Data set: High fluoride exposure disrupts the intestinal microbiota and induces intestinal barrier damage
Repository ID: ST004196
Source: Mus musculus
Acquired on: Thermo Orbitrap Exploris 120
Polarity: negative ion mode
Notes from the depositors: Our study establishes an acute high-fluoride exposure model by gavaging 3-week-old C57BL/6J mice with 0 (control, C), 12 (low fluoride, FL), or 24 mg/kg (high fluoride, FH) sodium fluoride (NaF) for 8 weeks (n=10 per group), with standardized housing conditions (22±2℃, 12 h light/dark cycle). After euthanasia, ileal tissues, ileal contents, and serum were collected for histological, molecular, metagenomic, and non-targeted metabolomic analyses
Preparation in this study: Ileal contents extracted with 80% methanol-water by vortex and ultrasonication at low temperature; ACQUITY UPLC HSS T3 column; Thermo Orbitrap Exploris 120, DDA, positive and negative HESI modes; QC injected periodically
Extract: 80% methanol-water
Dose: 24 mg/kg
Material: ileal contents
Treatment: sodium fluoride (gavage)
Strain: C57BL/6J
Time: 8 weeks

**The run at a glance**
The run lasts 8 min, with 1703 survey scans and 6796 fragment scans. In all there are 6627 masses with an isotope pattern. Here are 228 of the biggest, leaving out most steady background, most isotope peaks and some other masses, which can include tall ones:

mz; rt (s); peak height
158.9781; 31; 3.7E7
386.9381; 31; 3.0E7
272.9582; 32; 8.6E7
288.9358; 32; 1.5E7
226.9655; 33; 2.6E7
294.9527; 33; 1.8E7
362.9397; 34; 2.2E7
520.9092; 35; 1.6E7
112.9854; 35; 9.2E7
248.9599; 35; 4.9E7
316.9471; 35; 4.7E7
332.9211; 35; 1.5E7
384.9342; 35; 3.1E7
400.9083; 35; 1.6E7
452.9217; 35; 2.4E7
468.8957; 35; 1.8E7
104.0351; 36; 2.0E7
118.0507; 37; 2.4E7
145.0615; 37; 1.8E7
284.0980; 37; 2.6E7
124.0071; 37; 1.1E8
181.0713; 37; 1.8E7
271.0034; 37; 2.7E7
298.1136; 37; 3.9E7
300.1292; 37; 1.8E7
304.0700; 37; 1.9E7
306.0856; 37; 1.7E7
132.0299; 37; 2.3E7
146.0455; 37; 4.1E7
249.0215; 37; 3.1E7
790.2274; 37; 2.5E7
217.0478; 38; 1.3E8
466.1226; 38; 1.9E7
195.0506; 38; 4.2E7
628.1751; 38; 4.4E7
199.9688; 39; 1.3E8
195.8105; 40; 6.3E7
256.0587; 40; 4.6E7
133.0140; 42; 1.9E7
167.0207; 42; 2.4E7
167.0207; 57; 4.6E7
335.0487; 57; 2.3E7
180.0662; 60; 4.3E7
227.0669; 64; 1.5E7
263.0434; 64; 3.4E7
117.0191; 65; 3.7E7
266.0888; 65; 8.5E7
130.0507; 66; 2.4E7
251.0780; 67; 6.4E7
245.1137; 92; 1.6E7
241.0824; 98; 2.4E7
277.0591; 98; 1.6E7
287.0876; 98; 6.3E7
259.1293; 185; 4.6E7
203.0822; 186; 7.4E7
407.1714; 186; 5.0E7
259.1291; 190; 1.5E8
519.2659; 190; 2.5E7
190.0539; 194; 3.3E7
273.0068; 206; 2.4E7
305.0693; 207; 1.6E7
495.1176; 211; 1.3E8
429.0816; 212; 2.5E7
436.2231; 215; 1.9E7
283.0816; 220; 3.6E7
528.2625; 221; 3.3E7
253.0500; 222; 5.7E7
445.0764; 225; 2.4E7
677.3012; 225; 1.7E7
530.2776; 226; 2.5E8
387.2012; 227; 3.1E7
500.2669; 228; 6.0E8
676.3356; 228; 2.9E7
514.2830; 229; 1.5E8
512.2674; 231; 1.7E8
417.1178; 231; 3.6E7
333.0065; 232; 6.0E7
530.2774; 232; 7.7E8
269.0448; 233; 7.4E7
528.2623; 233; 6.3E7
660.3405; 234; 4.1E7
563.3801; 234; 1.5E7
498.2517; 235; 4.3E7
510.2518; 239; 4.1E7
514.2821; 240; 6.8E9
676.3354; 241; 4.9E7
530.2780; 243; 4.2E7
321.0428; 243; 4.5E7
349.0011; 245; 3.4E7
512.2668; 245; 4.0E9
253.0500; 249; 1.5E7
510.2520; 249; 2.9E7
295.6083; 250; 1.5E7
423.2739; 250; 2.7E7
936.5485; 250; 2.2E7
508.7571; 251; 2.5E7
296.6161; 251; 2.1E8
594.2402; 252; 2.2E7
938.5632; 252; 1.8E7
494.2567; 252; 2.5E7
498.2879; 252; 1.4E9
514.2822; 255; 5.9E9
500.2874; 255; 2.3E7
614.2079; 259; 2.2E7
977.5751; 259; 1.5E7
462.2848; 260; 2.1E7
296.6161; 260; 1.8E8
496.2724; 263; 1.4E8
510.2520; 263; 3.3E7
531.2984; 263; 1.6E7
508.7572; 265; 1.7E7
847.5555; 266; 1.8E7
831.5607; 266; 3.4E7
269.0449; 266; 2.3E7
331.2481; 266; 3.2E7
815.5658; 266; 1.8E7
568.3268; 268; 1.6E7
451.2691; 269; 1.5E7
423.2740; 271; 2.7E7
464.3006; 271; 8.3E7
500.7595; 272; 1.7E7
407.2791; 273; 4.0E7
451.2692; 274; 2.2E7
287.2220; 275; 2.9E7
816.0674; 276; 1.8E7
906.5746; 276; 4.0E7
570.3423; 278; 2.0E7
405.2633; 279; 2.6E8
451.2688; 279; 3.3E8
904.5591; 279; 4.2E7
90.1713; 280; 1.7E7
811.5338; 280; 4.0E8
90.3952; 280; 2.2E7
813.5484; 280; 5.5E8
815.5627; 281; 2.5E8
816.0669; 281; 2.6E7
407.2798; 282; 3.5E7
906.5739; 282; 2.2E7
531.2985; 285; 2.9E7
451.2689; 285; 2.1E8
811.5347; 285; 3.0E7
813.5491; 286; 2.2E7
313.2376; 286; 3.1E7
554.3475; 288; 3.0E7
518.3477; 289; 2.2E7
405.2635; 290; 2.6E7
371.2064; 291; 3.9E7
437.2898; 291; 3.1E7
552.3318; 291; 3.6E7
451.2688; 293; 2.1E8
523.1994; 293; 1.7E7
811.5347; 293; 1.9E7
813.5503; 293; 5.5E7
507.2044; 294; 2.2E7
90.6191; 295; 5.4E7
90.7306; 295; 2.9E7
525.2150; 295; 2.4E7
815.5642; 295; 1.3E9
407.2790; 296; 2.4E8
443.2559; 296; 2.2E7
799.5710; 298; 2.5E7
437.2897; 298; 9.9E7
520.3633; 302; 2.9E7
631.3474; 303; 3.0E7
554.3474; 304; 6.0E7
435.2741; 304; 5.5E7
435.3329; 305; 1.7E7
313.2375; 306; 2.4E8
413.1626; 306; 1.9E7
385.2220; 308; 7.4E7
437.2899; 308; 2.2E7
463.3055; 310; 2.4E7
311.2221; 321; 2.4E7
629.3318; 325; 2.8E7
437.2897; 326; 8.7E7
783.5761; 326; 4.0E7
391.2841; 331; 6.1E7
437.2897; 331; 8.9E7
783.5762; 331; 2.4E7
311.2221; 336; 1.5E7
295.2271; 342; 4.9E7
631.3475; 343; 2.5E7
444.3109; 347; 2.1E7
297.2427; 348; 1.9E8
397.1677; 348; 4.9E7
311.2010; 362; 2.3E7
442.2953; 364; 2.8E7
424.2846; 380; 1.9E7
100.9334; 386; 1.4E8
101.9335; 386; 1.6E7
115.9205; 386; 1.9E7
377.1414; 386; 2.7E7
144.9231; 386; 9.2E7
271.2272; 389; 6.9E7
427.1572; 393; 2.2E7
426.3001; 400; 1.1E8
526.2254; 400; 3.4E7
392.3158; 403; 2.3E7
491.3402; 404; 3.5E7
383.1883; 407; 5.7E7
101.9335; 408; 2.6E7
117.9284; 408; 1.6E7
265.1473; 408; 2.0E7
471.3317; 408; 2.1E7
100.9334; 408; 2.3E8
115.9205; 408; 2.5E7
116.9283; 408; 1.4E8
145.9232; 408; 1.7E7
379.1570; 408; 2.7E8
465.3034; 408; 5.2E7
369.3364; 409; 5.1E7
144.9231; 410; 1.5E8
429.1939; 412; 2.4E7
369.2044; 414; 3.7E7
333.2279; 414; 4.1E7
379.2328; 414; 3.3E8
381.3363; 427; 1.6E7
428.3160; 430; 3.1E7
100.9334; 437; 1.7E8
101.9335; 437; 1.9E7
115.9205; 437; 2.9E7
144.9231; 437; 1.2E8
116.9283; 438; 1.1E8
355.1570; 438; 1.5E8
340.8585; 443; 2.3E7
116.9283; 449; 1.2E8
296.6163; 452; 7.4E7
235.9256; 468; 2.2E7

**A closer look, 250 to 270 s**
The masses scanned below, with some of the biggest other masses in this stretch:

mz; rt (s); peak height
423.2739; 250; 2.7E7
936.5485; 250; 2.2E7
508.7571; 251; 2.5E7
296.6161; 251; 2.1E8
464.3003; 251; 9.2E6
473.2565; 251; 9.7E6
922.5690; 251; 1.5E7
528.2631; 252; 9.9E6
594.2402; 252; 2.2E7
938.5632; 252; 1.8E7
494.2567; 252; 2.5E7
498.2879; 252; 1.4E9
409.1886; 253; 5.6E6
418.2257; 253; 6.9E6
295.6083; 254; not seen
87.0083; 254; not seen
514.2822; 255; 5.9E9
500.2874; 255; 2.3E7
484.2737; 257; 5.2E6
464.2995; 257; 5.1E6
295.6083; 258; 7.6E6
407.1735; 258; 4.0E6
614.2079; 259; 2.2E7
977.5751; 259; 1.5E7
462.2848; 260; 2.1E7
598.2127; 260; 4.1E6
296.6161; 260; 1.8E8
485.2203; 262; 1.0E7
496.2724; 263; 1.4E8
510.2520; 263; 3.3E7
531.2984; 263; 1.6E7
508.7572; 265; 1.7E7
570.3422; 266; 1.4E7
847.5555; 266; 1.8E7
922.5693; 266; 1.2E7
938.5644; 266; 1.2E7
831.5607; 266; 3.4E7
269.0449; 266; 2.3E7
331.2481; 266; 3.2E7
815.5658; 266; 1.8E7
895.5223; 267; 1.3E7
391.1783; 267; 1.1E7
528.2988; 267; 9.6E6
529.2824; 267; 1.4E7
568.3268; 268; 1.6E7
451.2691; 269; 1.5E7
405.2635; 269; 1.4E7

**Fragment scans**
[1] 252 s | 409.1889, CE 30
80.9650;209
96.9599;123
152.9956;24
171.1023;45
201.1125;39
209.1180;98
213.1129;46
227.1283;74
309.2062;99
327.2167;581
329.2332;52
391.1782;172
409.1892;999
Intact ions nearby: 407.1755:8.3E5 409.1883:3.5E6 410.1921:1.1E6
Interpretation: The ion is C18H33O8S-. Estimated probability 0.99. Likely class: Fatty Acyls.
Assigned peaks:
409.1892: precursor
391.1782: C18H31O7S- (loss of H2O)
329.2332: C18H33O5- (loss of SO3)
327.2167: C18H31O5- (loss of H2O3S)
309.2062: C18H29O4-
227.1283: C12H19O4- (loss of C6H14O4S)
213.1129: C11H17O4- (loss of C7H16O4S)
209.1180: C12H17O3-
201.1125: C10H17O4-
171.1023: C9H15O3-
96.9599: HO4S-
80.9650: HO3S-

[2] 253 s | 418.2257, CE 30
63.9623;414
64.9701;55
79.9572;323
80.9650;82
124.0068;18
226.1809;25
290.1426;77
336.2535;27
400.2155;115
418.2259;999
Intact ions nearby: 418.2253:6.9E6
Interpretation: C20H36NO6S-; most likely C20H37NO6S as [M-H]-. No structure assigned. Estimated probability 0.86.
Assigned peaks:
418.2259: precursor
400.2155: C20H34NO5S- (loss of H2O)
336.2535: C20H34NO3- (loss of H2O3S)
290.1426: C13H24NO4S- (loss of C7H12O2)
226.1809: C13H24NO2- (loss of C7H12O4S)
124.0068: C2H6NO3S-
80.9650: HO3S-
64.9701: HO2S-

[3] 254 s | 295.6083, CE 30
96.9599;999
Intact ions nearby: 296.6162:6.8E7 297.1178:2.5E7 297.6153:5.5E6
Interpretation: Reads as inorganic or metal-containing ion. Estimated probability 0.80.

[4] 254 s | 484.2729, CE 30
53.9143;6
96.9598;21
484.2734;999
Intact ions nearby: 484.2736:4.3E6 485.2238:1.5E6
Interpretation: Ion formula probably C25H42NO6S-. This ion alone may not settle the call. Estimated probability 0.64.
Assigned peaks:
484.2734: precursor
96.9598: HO4S-

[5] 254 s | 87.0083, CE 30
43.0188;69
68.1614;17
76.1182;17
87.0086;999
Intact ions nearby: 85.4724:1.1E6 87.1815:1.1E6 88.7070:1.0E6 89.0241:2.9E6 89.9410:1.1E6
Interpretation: The ion is C3H3O3-. This scan alone may not settle the call. Estimated probability 0.98.
Assigned peaks:
87.0086: precursor
43.0188: C2H3O- (loss of CO2)

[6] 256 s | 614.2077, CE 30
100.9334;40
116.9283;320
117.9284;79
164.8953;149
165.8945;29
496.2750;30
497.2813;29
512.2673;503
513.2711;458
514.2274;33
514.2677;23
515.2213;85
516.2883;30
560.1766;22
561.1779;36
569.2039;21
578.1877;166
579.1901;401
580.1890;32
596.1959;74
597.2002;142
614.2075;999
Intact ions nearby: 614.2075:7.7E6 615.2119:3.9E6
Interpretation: Mass differences fit H2O to 596.1959, 2 H2O to 578.1877. No formula scored well. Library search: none.

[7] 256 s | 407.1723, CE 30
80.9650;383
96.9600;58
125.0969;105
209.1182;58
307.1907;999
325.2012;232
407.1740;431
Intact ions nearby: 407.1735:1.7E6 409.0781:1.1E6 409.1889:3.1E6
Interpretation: The ion is C18H31O8S-. Estimated probability 0.92.
Assigned peaks:
407.1740: precursor
325.2012: C18H29O5- (loss of H2O3S)
307.1907: C18H27O4-
209.1182: C12H17O3- (loss of C6H14O5S)
125.0969: C8H13O-
96.9600: HO4S-
80.9650: HO3S-

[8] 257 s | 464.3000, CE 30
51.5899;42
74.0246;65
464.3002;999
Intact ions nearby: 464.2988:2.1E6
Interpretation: C26H42NO6-; most likely C26H43NO6 as [M-H]-. No structure assigned. Estimated probability 0.81. Likely class: Steroids and steroid derivatives. This scan alone may not settle the call.
Assigned peaks:
464.3002: precursor
74.0246: C2H4NO2-
Structure candidates for C26H43NO6 [M-H]-, most likely first:
CC(CCC(=O)NCC(=O)O)C1CCC2C3CC(O)C4CC(O)CCC4(C)C3CC(O)C12C, p=21%
CC(CCC(=O)NCC(=O)O)C1CCC2C3CC(O)C4C(O)CCCC4(C)C3CC(O)C12C, p=7%
CC(CCC(=O)NCC(=O)O)C1CCC2C3C(O)CC4CC(O)CCC4(C)C3CC(C)C12O, p=6%
glycohyocholic acid, CC(CCC(=O)NCC(=O)O)C1CCC2C3C(O)C(O)C4CC(O)CCC4(C)C3CCC12C, p=5%
CC(CCC(=O)NCC(=O)O)C1CCC2C3(O)CCC4CC(O)CCC4(C)C3CC(O)C12C, p=3%
something else, p=58%

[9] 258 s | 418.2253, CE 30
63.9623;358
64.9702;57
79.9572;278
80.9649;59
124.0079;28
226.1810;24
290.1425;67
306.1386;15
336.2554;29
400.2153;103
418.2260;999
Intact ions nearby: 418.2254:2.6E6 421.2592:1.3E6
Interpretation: C20H36NO6S-; most likely C20H37NO6S as [M-H]-. No structure assigned. Estimated probability 0.86.
Assigned peaks:
418.2260: precursor
400.2153: C20H34NO5S- (loss of H2O)
290.1425: C13H24NO4S- (loss of C7H12O2)
226.1810: C13H24NO2- (loss of C7H12O4S)
124.0079: C2H6NO3S-
80.9649: HO3S-
64.9702: HO2S-

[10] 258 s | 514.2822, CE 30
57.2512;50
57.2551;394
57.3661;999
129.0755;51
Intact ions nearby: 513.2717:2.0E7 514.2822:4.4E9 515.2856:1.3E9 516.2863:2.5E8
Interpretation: Ion formula probably C26H44NO7S-. This scan alone may not settle the call. Some main peaks are unassigned, so the spectrum may be mixed.

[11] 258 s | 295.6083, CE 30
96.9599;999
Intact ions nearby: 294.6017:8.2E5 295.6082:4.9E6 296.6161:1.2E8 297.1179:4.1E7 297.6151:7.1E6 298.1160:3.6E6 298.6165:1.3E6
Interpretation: Reads as inorganic or metal-containing ion. Estimated probability 0.80.

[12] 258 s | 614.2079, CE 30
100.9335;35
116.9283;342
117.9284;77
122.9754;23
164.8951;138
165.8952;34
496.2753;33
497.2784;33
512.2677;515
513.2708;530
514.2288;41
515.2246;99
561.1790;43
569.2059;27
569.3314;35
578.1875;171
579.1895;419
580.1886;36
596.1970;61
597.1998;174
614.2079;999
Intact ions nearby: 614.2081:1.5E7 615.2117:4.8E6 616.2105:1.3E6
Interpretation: Mass differences fit H2O to 596.1970, 2 H2O to 578.1875. No formula scored well. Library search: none.

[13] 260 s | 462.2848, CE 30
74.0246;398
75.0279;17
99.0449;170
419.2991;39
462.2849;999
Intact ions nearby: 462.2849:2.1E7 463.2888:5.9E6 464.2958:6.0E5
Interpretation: C26H40NO6-; most likely C26H41NO6 as [M-H]-. No structure assigned. Estimated probability 0.87. Likely class: Steroids and steroid derivatives.
Assigned peaks:
462.2849: precursor
99.0449: C5H7O2-
74.0246: C2H4NO2-
Structure candidates for C26H41NO6 [M-H]-, most likely first:
7-oxo-glycodeoxycholate, CC(CCC(=O)NCC(=O)O)C1CCC2C3C(=O)CC4CC(O)CCC4(C)C3CC(O)C12C, p=38%
something else, p=62%

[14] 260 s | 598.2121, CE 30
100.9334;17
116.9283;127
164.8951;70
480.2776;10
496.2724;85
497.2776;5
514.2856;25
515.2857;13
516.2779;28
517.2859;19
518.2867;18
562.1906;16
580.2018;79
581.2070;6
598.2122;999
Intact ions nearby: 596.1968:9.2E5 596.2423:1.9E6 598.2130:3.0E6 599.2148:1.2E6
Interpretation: Mass differences fit H2O to 580.2018, 2 H2O to 562.1906. No formula scored well. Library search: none.

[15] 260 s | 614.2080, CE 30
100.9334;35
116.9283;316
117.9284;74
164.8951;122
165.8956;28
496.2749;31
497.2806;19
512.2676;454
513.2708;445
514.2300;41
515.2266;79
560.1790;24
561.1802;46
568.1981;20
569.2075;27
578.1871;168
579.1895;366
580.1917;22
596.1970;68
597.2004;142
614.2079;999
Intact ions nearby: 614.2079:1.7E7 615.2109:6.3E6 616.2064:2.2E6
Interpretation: Mass differences fit H2O to 596.1970, 2 H2O to 578.1871. No formula scored well. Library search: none.

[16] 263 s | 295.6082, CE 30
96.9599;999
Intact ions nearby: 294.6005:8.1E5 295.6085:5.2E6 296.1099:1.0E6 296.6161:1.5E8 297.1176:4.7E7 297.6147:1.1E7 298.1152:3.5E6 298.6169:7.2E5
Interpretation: Reads as inorganic or metal-containing ion. Estimated probability 0.80.

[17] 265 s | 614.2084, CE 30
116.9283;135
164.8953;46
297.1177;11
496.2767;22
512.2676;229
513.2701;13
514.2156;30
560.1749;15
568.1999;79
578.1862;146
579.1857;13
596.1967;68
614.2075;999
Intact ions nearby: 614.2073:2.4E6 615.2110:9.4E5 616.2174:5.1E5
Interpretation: Mass differences fit H2O to 596.1967, 2 H2O to 578.1862. No formula scored well. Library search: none.

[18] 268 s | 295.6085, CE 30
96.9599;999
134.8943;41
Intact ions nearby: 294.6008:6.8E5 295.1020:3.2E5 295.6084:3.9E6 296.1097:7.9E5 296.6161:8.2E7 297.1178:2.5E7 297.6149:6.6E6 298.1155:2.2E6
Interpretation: Reads as inorganic or metal-containing ion. Estimated probability 0.80.

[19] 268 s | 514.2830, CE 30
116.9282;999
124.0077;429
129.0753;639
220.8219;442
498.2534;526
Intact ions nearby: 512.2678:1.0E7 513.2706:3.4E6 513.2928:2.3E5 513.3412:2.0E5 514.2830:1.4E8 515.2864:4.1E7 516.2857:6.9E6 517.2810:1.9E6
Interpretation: Ion formula probably C26H44NO7S-. This scan alone may not settle the call.

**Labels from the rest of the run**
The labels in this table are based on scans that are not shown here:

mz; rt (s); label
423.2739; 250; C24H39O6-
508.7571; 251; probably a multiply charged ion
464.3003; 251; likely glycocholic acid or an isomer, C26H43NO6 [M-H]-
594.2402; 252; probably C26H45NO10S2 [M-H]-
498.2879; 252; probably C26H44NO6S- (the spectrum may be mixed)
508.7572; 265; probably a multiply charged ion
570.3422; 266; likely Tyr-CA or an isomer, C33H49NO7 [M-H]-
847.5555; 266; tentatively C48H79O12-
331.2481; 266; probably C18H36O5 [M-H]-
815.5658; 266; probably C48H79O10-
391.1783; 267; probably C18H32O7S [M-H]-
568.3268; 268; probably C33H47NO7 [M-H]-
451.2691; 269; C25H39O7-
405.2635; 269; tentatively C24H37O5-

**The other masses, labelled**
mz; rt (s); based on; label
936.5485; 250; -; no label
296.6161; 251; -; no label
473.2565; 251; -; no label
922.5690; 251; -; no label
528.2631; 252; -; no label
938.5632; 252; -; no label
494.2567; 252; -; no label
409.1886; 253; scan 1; C18H33O8S-
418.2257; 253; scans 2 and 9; probably C20H37NO6S [M-H]-
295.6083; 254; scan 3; probably an inorganic or metal-containing ion (not in the survey scan, so doubtful)
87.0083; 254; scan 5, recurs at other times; probably C3H3O3- (not in the survey scan, so doubtful) (perhaps background, or a peak's tail)
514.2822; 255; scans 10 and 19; tentatively C26H44NO7S- (the spectrum may be mixed)
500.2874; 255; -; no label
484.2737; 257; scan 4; tentatively C25H42NO6S-
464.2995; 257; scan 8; probably C26H43NO6 [M-H]-
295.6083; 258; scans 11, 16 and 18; probably an inorganic or metal-containing ion
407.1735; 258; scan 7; C18H31O8S-
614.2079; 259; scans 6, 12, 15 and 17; no label
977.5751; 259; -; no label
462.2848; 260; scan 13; probably C26H41NO6 [M-H]-
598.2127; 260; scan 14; no label
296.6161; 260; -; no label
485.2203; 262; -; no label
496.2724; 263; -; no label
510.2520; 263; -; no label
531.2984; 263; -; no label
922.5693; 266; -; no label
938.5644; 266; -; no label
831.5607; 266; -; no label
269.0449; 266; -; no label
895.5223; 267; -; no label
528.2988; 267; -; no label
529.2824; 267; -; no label